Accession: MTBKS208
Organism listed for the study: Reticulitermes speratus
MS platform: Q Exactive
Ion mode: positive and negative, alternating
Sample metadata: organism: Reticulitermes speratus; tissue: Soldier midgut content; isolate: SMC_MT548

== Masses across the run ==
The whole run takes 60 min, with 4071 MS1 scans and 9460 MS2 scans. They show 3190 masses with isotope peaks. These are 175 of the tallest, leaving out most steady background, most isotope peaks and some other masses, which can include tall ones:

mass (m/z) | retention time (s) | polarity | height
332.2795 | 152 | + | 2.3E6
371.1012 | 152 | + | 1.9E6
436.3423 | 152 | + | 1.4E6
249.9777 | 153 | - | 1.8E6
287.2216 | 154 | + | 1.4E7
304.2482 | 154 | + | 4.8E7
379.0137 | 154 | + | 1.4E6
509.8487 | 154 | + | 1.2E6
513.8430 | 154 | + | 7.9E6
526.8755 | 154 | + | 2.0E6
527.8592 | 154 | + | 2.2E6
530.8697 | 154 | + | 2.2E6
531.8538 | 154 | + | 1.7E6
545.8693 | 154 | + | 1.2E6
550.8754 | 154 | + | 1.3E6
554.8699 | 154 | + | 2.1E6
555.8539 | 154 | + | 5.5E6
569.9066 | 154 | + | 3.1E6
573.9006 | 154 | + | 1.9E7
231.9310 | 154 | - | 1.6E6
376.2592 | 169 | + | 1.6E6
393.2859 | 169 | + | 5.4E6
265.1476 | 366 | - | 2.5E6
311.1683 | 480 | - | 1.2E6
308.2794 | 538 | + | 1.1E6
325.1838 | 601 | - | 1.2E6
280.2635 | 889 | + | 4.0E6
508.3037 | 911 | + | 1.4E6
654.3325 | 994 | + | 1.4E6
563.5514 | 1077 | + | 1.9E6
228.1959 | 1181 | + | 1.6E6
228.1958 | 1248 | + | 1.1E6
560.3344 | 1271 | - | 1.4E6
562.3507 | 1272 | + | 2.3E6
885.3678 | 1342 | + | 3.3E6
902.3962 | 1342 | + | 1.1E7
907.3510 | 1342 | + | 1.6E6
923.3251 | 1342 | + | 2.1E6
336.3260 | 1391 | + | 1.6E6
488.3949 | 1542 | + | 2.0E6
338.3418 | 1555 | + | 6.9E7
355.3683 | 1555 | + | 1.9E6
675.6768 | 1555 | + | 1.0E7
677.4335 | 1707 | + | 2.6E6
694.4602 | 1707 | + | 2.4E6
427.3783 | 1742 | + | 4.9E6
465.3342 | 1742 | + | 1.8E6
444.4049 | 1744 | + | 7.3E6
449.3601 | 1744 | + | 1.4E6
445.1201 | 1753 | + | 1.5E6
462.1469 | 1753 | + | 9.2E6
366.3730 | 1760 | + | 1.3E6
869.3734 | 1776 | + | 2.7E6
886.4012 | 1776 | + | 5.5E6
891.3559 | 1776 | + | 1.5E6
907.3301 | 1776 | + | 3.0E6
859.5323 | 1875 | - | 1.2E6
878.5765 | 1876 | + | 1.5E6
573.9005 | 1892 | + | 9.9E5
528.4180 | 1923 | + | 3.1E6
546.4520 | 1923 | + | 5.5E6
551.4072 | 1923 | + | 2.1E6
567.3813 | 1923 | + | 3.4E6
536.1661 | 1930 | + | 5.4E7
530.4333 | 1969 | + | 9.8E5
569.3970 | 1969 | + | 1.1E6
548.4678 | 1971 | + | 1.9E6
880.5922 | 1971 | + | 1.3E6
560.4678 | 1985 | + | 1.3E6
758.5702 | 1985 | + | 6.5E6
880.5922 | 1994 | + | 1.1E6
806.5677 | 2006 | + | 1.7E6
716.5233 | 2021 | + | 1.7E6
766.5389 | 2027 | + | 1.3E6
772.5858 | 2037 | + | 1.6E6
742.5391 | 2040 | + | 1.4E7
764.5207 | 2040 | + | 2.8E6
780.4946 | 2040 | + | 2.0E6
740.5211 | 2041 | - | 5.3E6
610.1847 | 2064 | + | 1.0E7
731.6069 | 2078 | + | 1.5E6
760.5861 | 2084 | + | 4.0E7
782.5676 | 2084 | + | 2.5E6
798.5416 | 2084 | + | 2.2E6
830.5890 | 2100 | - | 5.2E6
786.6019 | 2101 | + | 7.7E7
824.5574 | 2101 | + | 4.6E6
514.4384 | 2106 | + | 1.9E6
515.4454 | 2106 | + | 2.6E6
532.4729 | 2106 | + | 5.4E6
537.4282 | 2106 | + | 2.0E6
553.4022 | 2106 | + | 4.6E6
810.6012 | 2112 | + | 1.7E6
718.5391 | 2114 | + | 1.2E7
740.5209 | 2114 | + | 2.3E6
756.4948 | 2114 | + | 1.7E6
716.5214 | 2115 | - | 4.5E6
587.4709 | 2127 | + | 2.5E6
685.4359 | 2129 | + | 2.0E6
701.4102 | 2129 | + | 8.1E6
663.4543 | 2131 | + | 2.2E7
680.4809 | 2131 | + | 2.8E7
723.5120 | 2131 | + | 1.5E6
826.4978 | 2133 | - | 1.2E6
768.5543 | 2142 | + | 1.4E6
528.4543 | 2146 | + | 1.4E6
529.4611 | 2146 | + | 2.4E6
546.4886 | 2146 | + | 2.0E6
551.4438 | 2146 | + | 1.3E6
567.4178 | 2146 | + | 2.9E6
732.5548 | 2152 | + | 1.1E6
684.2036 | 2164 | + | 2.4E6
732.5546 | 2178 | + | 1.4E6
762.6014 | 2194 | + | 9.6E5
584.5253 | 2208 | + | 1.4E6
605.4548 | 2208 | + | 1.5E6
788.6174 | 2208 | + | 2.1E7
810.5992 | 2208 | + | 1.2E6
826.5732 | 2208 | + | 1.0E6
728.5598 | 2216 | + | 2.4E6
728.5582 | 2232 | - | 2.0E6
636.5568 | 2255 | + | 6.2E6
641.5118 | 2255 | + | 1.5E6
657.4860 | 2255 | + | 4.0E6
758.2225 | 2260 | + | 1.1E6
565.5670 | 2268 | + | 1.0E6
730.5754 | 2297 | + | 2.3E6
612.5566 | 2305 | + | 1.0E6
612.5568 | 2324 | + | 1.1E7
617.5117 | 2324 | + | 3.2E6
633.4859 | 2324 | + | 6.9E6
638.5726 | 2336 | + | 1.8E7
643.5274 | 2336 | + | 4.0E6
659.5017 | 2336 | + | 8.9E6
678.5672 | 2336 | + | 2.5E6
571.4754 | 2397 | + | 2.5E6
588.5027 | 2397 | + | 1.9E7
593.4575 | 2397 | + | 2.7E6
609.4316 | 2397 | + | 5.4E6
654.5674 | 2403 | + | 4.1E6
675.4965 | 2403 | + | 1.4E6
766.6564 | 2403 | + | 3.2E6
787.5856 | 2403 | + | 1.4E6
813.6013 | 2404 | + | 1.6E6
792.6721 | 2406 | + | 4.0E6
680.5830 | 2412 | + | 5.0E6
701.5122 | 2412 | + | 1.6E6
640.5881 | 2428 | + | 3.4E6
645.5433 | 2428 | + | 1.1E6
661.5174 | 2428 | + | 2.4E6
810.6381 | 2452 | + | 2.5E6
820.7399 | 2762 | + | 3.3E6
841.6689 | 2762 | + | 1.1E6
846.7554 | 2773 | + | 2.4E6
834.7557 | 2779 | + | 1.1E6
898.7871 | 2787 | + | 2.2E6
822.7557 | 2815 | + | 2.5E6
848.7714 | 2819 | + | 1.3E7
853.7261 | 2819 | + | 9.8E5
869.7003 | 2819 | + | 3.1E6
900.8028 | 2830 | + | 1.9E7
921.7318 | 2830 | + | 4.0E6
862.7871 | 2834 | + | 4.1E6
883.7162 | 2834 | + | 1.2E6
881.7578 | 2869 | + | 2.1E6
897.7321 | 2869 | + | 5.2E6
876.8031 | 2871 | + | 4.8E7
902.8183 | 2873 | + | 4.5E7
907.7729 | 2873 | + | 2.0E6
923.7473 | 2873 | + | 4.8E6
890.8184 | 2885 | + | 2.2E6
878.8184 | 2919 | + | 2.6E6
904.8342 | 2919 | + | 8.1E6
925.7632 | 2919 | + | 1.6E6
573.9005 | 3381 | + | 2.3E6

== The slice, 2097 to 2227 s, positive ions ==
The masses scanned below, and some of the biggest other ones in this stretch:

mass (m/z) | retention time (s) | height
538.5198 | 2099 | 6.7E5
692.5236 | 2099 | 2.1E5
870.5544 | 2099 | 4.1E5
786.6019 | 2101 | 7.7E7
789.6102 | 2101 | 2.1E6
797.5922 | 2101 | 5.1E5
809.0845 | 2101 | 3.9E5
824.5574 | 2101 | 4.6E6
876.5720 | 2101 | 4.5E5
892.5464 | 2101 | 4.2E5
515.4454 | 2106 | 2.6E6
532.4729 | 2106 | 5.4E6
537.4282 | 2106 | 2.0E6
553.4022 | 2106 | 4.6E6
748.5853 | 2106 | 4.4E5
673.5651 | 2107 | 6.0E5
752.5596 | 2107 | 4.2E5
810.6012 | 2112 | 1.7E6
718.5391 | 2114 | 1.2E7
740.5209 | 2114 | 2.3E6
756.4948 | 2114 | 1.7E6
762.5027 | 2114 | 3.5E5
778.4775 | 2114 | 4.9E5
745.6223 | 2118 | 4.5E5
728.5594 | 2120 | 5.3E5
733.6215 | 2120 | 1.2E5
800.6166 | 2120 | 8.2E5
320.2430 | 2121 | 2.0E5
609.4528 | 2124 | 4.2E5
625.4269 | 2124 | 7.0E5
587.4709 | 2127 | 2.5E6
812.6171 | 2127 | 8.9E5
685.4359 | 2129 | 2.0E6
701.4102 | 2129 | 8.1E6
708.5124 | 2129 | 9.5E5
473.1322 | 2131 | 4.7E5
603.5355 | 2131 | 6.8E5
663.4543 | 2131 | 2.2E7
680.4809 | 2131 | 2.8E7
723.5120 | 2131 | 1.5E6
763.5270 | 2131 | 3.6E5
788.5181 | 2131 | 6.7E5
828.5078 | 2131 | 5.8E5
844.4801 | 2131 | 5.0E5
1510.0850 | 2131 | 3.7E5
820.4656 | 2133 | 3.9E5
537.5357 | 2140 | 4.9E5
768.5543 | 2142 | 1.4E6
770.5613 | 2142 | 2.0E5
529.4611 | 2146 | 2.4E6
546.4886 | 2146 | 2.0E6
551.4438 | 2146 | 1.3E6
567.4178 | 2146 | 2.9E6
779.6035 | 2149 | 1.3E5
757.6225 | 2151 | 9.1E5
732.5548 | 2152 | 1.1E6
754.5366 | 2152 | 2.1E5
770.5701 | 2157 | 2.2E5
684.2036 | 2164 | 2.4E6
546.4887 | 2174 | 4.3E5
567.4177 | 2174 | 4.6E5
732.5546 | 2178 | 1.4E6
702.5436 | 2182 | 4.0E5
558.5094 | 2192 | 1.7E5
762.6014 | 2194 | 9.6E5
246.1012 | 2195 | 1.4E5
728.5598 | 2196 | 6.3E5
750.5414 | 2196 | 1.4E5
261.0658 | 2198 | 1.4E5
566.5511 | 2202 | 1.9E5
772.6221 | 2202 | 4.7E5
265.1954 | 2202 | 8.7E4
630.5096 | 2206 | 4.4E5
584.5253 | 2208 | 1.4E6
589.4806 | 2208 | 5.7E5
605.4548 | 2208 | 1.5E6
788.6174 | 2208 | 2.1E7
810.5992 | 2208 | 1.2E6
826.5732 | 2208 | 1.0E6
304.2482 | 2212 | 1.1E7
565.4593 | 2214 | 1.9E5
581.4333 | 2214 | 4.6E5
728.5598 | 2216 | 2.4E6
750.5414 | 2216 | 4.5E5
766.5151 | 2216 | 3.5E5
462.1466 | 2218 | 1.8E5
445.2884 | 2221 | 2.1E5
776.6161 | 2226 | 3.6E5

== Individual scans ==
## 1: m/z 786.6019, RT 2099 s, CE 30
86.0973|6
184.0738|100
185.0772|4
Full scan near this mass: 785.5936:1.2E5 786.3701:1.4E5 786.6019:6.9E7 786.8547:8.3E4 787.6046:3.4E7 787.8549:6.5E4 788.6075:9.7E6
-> Peaks explained: 184.0738 C5H15NO4P+, 86.0973 C5H12N+. [M+H]+ of PC 36:2, C44H84NO8P (rule-based lipid annotation).

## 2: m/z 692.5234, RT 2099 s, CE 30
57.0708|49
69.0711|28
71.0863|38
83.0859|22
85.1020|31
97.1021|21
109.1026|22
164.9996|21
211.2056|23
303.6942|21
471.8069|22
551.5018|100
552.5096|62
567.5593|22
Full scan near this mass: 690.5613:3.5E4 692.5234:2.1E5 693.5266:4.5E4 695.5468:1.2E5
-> Peaks explained: 71.0863 C5H11+, 57.0708 C4H9+. Fragments are those of a phosphatidylethanolamine. Mass fits PE 32:0, C37H74NO8P, as [M+H]+. Only the total of carbons and double bonds is known.

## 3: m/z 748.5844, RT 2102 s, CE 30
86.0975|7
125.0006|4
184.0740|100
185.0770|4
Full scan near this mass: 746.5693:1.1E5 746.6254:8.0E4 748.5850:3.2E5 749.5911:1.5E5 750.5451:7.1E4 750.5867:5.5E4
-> Assigned ions: 184.0740 C5H15NO4P+, 86.0975 C5H12N+. phosphatidylcholine; PC 33:0; C41H82NO8P; [M+H]+.

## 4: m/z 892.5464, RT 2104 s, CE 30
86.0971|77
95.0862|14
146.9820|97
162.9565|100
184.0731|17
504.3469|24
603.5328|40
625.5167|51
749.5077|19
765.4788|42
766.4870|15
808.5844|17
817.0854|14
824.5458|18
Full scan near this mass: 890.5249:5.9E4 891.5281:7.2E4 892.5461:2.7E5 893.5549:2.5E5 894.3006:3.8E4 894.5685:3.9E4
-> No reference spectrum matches. No confident formula.

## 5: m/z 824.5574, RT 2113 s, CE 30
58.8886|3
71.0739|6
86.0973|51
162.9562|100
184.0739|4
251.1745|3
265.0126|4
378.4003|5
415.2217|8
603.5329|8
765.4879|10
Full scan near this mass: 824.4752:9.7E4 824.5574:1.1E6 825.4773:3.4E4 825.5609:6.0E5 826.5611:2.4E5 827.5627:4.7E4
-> This mass peaks at the same time as that of scan 1, and together they fit one molecule, C44H84NO8P, as [M+H]+ there and [M+K]+ here. [M+K]+ of PC 36:2, C44H84NO8P. This ion alone may not settle the call. (p = 0.90)

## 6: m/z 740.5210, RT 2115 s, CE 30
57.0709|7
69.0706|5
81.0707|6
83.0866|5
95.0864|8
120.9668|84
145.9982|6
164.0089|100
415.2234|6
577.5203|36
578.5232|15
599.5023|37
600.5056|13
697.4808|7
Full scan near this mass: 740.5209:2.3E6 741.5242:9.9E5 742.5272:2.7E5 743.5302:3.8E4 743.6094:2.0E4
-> Fragments: 599.5023 C37H68NaO4+, 577.5203 C37H69O4+, 164.0089 C2H8NNaO4P+. Likely formula C39H76NO8P ([M+Na]+, ion C39H76NNaO8P+). (p = 0.90) Likely class: Glycerophospholipids.

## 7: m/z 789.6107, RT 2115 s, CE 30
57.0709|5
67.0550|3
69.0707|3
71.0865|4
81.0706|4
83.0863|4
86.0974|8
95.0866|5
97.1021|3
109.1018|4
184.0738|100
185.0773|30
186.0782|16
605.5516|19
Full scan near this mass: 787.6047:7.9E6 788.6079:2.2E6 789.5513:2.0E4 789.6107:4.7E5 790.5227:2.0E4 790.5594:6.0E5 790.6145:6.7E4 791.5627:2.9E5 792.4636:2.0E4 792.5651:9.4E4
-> Best ion formula, uncertain: C43H86N2O8P+. This ion alone may not settle the call. (p = 0.73)

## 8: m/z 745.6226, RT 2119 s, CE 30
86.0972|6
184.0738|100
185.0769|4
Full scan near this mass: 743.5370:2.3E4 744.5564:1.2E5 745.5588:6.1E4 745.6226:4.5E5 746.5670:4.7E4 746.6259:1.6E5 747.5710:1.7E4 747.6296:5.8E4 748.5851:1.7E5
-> Fragment formulas: 184.0738 C5H15NO4P+, 86.0972 C5H12N+. Lipid: SM 37:1;O2 (C42H85N2O6P, [M+H]+). Only the total of carbons and double bonds is known.

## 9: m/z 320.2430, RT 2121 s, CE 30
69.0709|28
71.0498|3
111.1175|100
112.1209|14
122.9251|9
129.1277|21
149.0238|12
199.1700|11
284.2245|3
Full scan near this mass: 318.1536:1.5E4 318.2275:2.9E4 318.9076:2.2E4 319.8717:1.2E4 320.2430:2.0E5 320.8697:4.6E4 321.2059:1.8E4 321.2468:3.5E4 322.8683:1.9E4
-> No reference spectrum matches. Formula candidates: C16H34NO5+ 0.82. Under C16H34NO5+: assigned ions: 199.1700 C12H23O2+, 129.1277 C8H17O+, 111.1175 C8H15+, 69.0709 C5H9+.

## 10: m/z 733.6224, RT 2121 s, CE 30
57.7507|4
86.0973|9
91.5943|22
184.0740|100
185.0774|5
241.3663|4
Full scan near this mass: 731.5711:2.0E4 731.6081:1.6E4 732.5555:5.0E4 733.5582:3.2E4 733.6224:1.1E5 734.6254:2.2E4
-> Peaks explained: 184.0740 C5H15NO4P+, 86.0973 C5H12N+. Likely formula C41H85N2O6P ([M+H]+, ion C41H86N2O6P+). (p = 1.00) Likely class: Sphingolipids.

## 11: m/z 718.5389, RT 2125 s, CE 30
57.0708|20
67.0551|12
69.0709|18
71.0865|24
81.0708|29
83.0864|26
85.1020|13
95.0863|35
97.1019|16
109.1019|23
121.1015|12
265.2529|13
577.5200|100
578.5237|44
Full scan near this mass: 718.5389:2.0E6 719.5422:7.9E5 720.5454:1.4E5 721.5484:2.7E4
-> Comes out with scan 6, and the two masses fit one molecule, C39H76NO8P, as [M+Na]+ there and [M+H]+ here. Peaks explained: 577.5200 C37H69O4+, 95.0863 C7H11+, 83.0864 C6H11+, 81.0708 C6H9+. Lipid: PE 34:1 (C39H76NO8P, [M+H]+).

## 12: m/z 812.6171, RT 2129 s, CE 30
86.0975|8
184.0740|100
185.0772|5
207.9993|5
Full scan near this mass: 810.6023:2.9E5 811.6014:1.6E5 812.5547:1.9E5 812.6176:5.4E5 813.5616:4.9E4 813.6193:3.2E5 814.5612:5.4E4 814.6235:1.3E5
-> Assigned ions: 184.0740 C5H15NO4P+, 86.0975 C5H12N+. PC 38:3, C46H86NO8P, [M+H]+; phosphatidylcholine by its class-specific fragments. Sum composition; the individual chains are not resolved.

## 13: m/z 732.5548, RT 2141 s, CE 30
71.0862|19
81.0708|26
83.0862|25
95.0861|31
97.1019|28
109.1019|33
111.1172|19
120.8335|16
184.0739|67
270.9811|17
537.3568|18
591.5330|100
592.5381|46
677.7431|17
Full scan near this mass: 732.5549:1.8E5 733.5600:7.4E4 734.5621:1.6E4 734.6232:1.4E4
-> Assigned ions: 184.0739 C5H15NO4P+, 109.1019 C8H13+, 97.1019 C7H13+, 95.0861 C7H11+. Ion formula C40H79NO8P+; adduct and structure open. (p = 1.00) Likely class: Glycerophospholipids.

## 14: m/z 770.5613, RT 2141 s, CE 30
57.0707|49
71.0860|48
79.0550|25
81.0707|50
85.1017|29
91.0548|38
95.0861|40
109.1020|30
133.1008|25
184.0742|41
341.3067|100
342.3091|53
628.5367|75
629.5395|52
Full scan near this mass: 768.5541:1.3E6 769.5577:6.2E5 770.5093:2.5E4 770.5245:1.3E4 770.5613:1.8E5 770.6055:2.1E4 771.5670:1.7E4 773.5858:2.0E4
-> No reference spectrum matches. No confident formula.

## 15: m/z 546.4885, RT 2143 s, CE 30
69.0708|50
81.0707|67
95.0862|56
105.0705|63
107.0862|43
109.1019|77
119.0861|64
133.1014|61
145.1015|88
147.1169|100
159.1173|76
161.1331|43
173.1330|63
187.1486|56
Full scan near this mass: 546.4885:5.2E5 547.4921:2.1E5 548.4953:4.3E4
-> Assigned product ions: 159.1173 C12H15+, 147.1169 C11H15+, 145.1015 C11H13+, 109.1019 C8H13+. Level 4: C35H64NO3+.

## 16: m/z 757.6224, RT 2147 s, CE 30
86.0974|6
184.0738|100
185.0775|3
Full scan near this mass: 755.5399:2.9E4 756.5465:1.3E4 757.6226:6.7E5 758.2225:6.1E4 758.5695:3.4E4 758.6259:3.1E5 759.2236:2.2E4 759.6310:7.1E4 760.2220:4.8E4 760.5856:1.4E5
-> Peaks explained: 184.0738 C5H15NO4P+, 86.0974 C5H12N+. SM 38:2;O2, C43H85N2O6P, [M+H]+; sphingomyelin by its class-specific fragments. Sum composition; the individual chains are not resolved.

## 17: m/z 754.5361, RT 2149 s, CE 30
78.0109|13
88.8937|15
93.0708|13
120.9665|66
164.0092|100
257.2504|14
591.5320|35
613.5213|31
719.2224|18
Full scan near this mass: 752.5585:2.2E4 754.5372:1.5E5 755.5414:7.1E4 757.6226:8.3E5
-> Fragments: 164.0092 C2H8NNaO4P+, 93.0708 C7H9+. Likely formula C40H78NO8P ([M+Na]+, ion C40H78NNaO8P+). (p = 0.92) Likely class: Glycerophospholipids.

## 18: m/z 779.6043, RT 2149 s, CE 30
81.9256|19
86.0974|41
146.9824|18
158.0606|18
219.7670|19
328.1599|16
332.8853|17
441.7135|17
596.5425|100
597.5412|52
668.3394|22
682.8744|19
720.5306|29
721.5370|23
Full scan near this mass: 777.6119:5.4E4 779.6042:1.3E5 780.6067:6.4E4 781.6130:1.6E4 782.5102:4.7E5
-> Comes out with scan 16, and the two masses fit one molecule, C43H85N2O6P, as [M+H]+ there and [M+Na]+ here. Assigned product ions: 720.5306 C40H76NNaO6P+, 596.5425 C40H70NO2+, 158.0606 C10H8NO+, 146.9824 C2H5NaO4P+, 86.0974 C5H12N+. Probably SM 38:2;O2, C43H85N2O6P, as [M+Na]+. (p = 0.80)

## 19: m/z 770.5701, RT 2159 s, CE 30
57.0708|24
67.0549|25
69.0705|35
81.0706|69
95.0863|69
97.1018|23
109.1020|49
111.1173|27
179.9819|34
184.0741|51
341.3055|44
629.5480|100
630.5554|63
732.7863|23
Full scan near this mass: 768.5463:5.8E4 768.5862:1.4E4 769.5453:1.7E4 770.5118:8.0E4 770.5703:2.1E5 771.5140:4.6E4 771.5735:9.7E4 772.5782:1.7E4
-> Assigned ions: 341.3055 C21H41O3+, 184.0741 C5H15NO4P+, 109.1020 C8H13+, 95.0863 C7H11+, 81.0706 C6H9+, 69.0705 C5H9+. Ion formula C43H81NO8P+; adduct and structure open. (p = 0.98) Likely class: Glycerophospholipids.

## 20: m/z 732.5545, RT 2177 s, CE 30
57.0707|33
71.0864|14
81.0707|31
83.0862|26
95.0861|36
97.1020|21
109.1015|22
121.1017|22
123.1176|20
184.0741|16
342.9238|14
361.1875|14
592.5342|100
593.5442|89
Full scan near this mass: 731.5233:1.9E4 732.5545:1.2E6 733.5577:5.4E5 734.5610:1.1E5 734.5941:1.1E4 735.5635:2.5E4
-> Peaks explained: 95.0861 C7H11+, 83.0862 C6H11+, 81.0707 C6H9+, 57.0707 C4H9+. Best ion formula, uncertain: C40H79NO8P+. (p = 0.80) Likely class: Glycerophospholipids.

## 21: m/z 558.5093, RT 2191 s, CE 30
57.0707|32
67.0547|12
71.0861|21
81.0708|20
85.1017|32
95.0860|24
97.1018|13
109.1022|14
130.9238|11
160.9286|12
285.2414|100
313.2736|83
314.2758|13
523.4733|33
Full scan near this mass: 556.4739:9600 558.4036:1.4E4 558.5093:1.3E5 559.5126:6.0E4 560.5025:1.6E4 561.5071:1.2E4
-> Assigned product ions: 523.4733 C33H63O4+, 95.0860 C7H11+, 85.1017 C6H13+, 81.0708 C6H9+, 71.0861 C5H11+, 57.0707 C4H9+. Ion formula C33H68NO5+; adduct and structure open.

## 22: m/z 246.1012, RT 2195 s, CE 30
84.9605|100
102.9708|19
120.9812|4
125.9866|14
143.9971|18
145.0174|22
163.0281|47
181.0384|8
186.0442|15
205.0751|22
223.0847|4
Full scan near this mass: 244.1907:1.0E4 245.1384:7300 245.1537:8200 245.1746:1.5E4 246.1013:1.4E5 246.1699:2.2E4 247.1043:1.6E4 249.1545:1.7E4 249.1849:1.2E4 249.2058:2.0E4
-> Probably not a sample metabolite as such: calcium adduct ion, CaC9H20NO4+. (p = 0.85)

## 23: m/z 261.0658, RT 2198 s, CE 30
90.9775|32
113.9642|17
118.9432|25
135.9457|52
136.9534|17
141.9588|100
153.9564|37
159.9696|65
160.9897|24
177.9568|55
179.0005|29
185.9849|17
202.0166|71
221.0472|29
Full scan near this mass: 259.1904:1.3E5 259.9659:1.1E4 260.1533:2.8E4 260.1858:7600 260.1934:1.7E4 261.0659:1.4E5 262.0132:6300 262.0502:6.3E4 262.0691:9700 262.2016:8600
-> Probably not a sample metabolite as such: iron adduct ion, FeC9H19NO4+. (p = 0.83)

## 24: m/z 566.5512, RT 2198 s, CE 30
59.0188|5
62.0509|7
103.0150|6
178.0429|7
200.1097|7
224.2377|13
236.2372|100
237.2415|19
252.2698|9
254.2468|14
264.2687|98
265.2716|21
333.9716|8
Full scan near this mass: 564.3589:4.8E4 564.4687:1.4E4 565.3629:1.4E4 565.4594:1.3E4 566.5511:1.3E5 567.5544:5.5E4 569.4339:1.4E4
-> A weak lead: Cer 36:1;O2, C36H71NO3, [M+H]+. A better scan would help confirm this. (p = 0.61)

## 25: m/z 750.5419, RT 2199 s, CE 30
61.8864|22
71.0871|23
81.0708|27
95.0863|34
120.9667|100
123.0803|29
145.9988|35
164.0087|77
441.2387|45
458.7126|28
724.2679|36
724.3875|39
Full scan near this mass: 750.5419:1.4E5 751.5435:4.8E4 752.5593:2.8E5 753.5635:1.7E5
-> Ion formula C41H78NNaO7P+; adduct and structure open. This ion alone may not settle the call. Much of the strong signal is not assigned to this ion.

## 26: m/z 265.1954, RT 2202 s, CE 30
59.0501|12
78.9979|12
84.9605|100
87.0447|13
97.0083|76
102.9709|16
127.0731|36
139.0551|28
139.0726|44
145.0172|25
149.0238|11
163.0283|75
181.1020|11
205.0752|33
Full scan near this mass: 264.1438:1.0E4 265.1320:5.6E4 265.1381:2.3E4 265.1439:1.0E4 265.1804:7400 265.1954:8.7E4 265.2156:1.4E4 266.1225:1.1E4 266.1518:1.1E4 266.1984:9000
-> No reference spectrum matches. No confident formula. The spectrum may be mixed.

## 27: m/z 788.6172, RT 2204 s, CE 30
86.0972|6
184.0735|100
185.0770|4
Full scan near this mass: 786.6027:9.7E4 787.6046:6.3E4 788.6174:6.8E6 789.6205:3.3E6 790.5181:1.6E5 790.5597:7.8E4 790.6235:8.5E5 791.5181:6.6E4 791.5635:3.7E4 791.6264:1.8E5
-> PC 36:1, C44H86NO8P, [M+H]+; phosphatidylcholine by its class-specific fragments.

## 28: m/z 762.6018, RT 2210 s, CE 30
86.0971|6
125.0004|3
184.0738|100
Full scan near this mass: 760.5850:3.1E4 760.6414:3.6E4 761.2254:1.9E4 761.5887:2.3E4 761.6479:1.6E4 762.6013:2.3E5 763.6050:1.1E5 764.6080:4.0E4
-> Peaks explained: 184.0738 C5H15NO4P+, 86.0971 C5H12N+. PC 34:0, C42H84NO8P, [M+H]+; phosphatidylcholine by its class-specific fragments.

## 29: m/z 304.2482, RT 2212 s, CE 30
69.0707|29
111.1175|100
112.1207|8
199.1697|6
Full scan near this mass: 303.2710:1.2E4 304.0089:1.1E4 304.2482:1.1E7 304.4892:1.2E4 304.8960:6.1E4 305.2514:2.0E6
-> [M+NH4]+ of C16H30O4, probably 2,2,4-Trimethyl-1,3-pentadienol diisobutyrate, CC(C)C(=O)OCC(C)(C)C(OC(=O)C(C)C)C(C)C. (p = 0.87). Likely class: Carboxylic acids and derivatives.
Candidates for C16H30O4 [M+NH4]+, with the chance of each:
- 2,2,4-Trimethyl-1,3-pentadienol diisobutyrate, CC(C)C(=O)OCC(C)(C)C(OC(=O)C(C)C)C(C)C (87%)
- (3-butanoyloxy-2,2,4-trimethylpentyl) butanoate, CCCC(=O)OCC(C)(C)C(OC(=O)CCC)C(C)C (4%)
- something else (9%)

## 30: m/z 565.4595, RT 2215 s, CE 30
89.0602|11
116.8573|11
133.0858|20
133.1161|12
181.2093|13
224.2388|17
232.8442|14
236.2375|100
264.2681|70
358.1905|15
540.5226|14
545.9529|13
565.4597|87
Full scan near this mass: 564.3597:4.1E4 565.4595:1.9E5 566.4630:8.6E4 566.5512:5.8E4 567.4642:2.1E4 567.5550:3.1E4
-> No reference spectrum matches. No confident formula.

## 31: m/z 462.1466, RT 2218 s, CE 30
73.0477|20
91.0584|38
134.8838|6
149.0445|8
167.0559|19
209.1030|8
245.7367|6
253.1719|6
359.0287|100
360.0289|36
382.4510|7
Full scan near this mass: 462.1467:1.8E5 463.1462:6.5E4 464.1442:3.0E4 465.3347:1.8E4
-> Likely siloxane background ion. (p = 0.95)

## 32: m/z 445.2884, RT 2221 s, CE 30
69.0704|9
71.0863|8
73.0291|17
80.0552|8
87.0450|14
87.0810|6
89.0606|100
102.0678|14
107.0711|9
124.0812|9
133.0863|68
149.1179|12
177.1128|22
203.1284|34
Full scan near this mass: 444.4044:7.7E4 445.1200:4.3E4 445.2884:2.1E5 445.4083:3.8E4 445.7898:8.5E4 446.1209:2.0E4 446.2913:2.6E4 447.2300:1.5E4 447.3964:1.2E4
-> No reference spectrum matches. No confident formula.

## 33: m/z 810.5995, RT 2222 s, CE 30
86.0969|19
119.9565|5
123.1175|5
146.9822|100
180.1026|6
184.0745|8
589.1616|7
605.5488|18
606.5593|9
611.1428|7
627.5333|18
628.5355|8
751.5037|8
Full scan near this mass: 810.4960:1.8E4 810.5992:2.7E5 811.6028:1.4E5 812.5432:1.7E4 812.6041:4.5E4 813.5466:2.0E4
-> This mass peaks at the same time as that of scan 27, and the two masses fit one molecule, C44H86NO8P, as [M+H]+ there and [M+Na]+ here. Probably PC 36:1, C44H86NO8P, as [M+Na]+. This ion alone may not settle the call. (p = 0.90)

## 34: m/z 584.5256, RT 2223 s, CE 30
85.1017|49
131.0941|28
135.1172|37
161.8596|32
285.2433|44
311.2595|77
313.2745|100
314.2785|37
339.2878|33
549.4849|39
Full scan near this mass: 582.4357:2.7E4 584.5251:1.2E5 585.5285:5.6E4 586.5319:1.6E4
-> Peaks explained: 313.2745 C19H37O3+, 311.2595 C19H35O3+, 285.2433 C17H33O3+, 85.1017 C6H13+. Best ion formula, uncertain: C35H70NO5+. (p = 0.87) Likely class: Glycerolipids.

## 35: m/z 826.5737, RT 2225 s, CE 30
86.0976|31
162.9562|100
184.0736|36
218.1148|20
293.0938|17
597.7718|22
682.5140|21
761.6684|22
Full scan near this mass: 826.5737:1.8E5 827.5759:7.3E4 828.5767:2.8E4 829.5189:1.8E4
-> This mass peaks at the same time as that of scan 27, and together they fit one molecule, C44H86NO8P, as [M+H]+ there and [M+K]+ here. A weak lead: PC 36:1, C44H86NO8P, [M+K]+. This ion alone may not settle the call. (p = 0.69)

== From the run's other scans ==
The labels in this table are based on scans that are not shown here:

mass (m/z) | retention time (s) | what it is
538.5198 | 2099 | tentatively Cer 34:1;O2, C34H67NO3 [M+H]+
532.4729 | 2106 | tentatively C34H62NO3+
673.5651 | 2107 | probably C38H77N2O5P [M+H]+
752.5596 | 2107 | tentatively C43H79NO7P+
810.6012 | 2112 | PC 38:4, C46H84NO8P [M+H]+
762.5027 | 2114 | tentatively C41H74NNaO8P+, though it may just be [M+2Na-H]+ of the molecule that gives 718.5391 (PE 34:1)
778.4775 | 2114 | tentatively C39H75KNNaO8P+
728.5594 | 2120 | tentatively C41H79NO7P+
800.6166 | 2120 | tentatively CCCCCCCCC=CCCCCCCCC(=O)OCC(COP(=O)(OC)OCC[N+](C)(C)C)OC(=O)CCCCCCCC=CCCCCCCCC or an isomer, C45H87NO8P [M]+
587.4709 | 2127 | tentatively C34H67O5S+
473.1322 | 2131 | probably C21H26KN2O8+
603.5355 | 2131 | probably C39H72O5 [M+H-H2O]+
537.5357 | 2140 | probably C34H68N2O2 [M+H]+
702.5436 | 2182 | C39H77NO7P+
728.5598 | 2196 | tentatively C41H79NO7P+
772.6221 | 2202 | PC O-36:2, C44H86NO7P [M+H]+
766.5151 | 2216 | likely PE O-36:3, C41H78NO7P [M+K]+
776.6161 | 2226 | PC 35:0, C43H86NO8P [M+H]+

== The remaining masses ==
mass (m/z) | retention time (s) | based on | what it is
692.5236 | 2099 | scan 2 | PE 32:0, C37H74NO8P [M+H]+
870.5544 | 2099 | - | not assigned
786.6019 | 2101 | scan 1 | PC 36:2, C44H84NO8P [M+H]+
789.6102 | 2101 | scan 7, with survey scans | probably an isotope peak of 786.6019, and not the ion that its scan alone suggests
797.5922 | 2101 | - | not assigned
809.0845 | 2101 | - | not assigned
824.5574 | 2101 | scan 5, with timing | probably [M+K]+ of the molecule that gives 786.6019 (PC 36:2)
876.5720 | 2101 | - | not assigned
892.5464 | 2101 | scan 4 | not assigned
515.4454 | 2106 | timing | probably [M+H]+ of the molecule that gives 532.4729 (tentatively C34H58O3)
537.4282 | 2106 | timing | probably [M+Na]+ of the molecule that gives 532.4729 (tentatively C34H58O3)
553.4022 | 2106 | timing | probably [M+K]+ of the molecule that gives 532.4729 (tentatively C34H58O3)
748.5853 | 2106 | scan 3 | PC 33:0, C41H82NO8P [M+H]+
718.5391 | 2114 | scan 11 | PE 34:1, C39H76NO8P [M+H]+
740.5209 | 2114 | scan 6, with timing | probably [M+Na]+ of the molecule that gives 718.5391 (PE 34:1)
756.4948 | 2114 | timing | probably [M+K]+ of the molecule that gives 718.5391 (PE 34:1)
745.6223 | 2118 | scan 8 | SM 37:1;O2, C42H85N2O6P [M+H]+
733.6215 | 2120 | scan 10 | probably C41H85N2O6P [M+H]+
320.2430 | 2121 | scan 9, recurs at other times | not assigned (perhaps background, or a peak's tail)
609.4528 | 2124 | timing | probably [M+Na]+ of the molecule that gives 587.4709 (tentatively C34H66O5S)
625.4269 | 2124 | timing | probably [M+K]+ of the molecule that gives 587.4709 (tentatively C34H66O5S)
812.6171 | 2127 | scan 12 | PC 38:3, C46H86NO8P [M+H]+
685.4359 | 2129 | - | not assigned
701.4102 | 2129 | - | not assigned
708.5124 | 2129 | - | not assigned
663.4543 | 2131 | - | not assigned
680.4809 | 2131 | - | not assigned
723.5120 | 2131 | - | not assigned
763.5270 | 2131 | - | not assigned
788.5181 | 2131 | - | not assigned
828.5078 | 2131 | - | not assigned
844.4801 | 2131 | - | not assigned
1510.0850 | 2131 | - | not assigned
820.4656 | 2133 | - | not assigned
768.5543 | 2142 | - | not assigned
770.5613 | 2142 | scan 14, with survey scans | probably an isotope peak of 768.5543
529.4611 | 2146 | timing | probably [M+H]+ of the molecule that gives 546.4886 (C35H60O3)
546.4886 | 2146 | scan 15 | C35H64NO3+, which with 529.4611, 551.4438 and 567.4178 fits [M+NH4]+ of C35H60O3
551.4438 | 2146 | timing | probably [M+Na]+ of the molecule that gives 546.4886 (C35H60O3)
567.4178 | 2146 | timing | probably [M+K]+ of the molecule that gives 546.4886 (C35H60O3)
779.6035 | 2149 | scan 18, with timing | probably [M+Na]+ of the molecule that gives 757.6225 (SM 38:2;O2)
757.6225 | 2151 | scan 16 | SM 38:2;O2, C43H85N2O6P [M+H]+
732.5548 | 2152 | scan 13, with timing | probably [M+H]+ of the molecule that gives 754.5366 (C40H78NO8P)
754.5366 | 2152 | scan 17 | probably C40H78NO8P [M+Na]+
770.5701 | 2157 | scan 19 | C43H81NO8P+
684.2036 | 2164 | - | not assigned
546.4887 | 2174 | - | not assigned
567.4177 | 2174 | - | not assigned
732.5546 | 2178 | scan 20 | tentatively C40H79NO8P+
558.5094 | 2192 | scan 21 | probably C33H68NO5+
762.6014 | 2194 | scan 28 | PC 34:0, C42H84NO8P [M+H]+
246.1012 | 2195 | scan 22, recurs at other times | probably a calcium adduct ion (perhaps background, or a peak's tail)
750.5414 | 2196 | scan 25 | probably C41H78NNaO7P+ (the spectrum may be mixed)
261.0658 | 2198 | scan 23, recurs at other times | probably an iron adduct ion (perhaps background, or a peak's tail)
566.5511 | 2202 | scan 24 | tentatively Cer 36:1;O2, C36H71NO3 [M+H]+
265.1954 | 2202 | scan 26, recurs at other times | not assigned (perhaps background, or a peak's tail)
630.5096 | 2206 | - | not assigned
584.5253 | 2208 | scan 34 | tentatively C35H70NO5+, which with 589.4806 and 605.4548 fits [M+NH4]+ of C35H66O5
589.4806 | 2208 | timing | probably [M+Na]+ of the molecule that gives 584.5253 (tentatively C35H66O5)
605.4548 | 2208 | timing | probably [M+K]+ of the molecule that gives 584.5253 (tentatively C35H66O5)
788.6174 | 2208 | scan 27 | PC 36:1, C44H86NO8P [M+H]+
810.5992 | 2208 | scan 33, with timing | probably [M+Na]+ of the molecule that gives 788.6174 (PC 36:1)
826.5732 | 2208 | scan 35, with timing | probably [M+K]+ of the molecule that gives 788.6174 (PC 36:1)
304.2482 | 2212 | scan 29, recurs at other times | likely 2,2,4-Trimethyl-1,3-pentadienol diisobutyrate, C16H30O4 [M+NH4]+, usually a lab contaminant (perhaps background, or a peak's tail)
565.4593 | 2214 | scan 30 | not assigned
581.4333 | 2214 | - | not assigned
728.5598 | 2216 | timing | probably [M+H]+ of the molecule that gives 766.5151 (likely PE O-36:3)
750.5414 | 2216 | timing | probably [M+Na]+ of the molecule that gives 766.5151 (likely PE O-36:3)
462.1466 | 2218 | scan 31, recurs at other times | probably a siloxane background ion (perhaps background, or a peak's tail)
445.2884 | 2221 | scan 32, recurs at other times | not assigned (perhaps background, or a peak's tail)

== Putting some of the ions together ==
- At 2101 s, 2 masses probably come from one molecule, PC 36:2 (C44H84NO8P): 786.6019 [M+H]+ and 824.5574 [M+K]+.
- At 2106 s, 4 masses probably come from one molecule, C34H58O3: 532.4729 [M+NH4]+, 515.4454 [M+H]+, 537.4282 [M+Na]+ and 553.4022 [M+K]+.
- At 2114 s, 3 masses probably come from one molecule, PE 34:1 (C39H76NO8P): 718.5391 [M+H]+, 740.5209 [M+Na]+ and 756.4948 [M+K]+.
- At 2127 s, 3 masses probably come from one molecule, C34H66O5S: 587.4709 [M+H]+, 609.4528 [M+Na]+ and 625.4269 [M+K]+.
- At 2146 s, 4 masses probably come from one molecule, C35H60O3: 546.4886 [M+NH4]+, 529.4611 [M+H]+, 551.4438 [M+Na]+ and 567.4178 [M+K]+.
- At 2151 s, 2 masses probably come from one molecule, SM 38:2;O2 (C43H85N2O6P): 757.6225 [M+H]+ and 779.6035 [M+Na]+.
- At 2152 s, 2 masses probably come from one molecule, C40H78NO8P: 754.5366 [M+Na]+ and 732.5548 [M+H]+.
- At 2208 s, 3 masses probably come from one molecule, PC 36:1 (C44H86NO8P): 788.6174 [M+H]+, 810.5992 [M+Na]+ and 826.5732 [M+K]+.
- At 2208 s, 3 masses probably come from one molecule, C35H66O5: 584.5253 [M+NH4]+, 589.4806 [M+Na]+ and 605.4548 [M+K]+.
- At 2216 s, 3 masses probably come from one molecule, likely PE O-36:3 (C41H78NO7P): 766.5151 [M+K]+, 728.5598 [M+H]+ and 750.5414 [M+Na]+.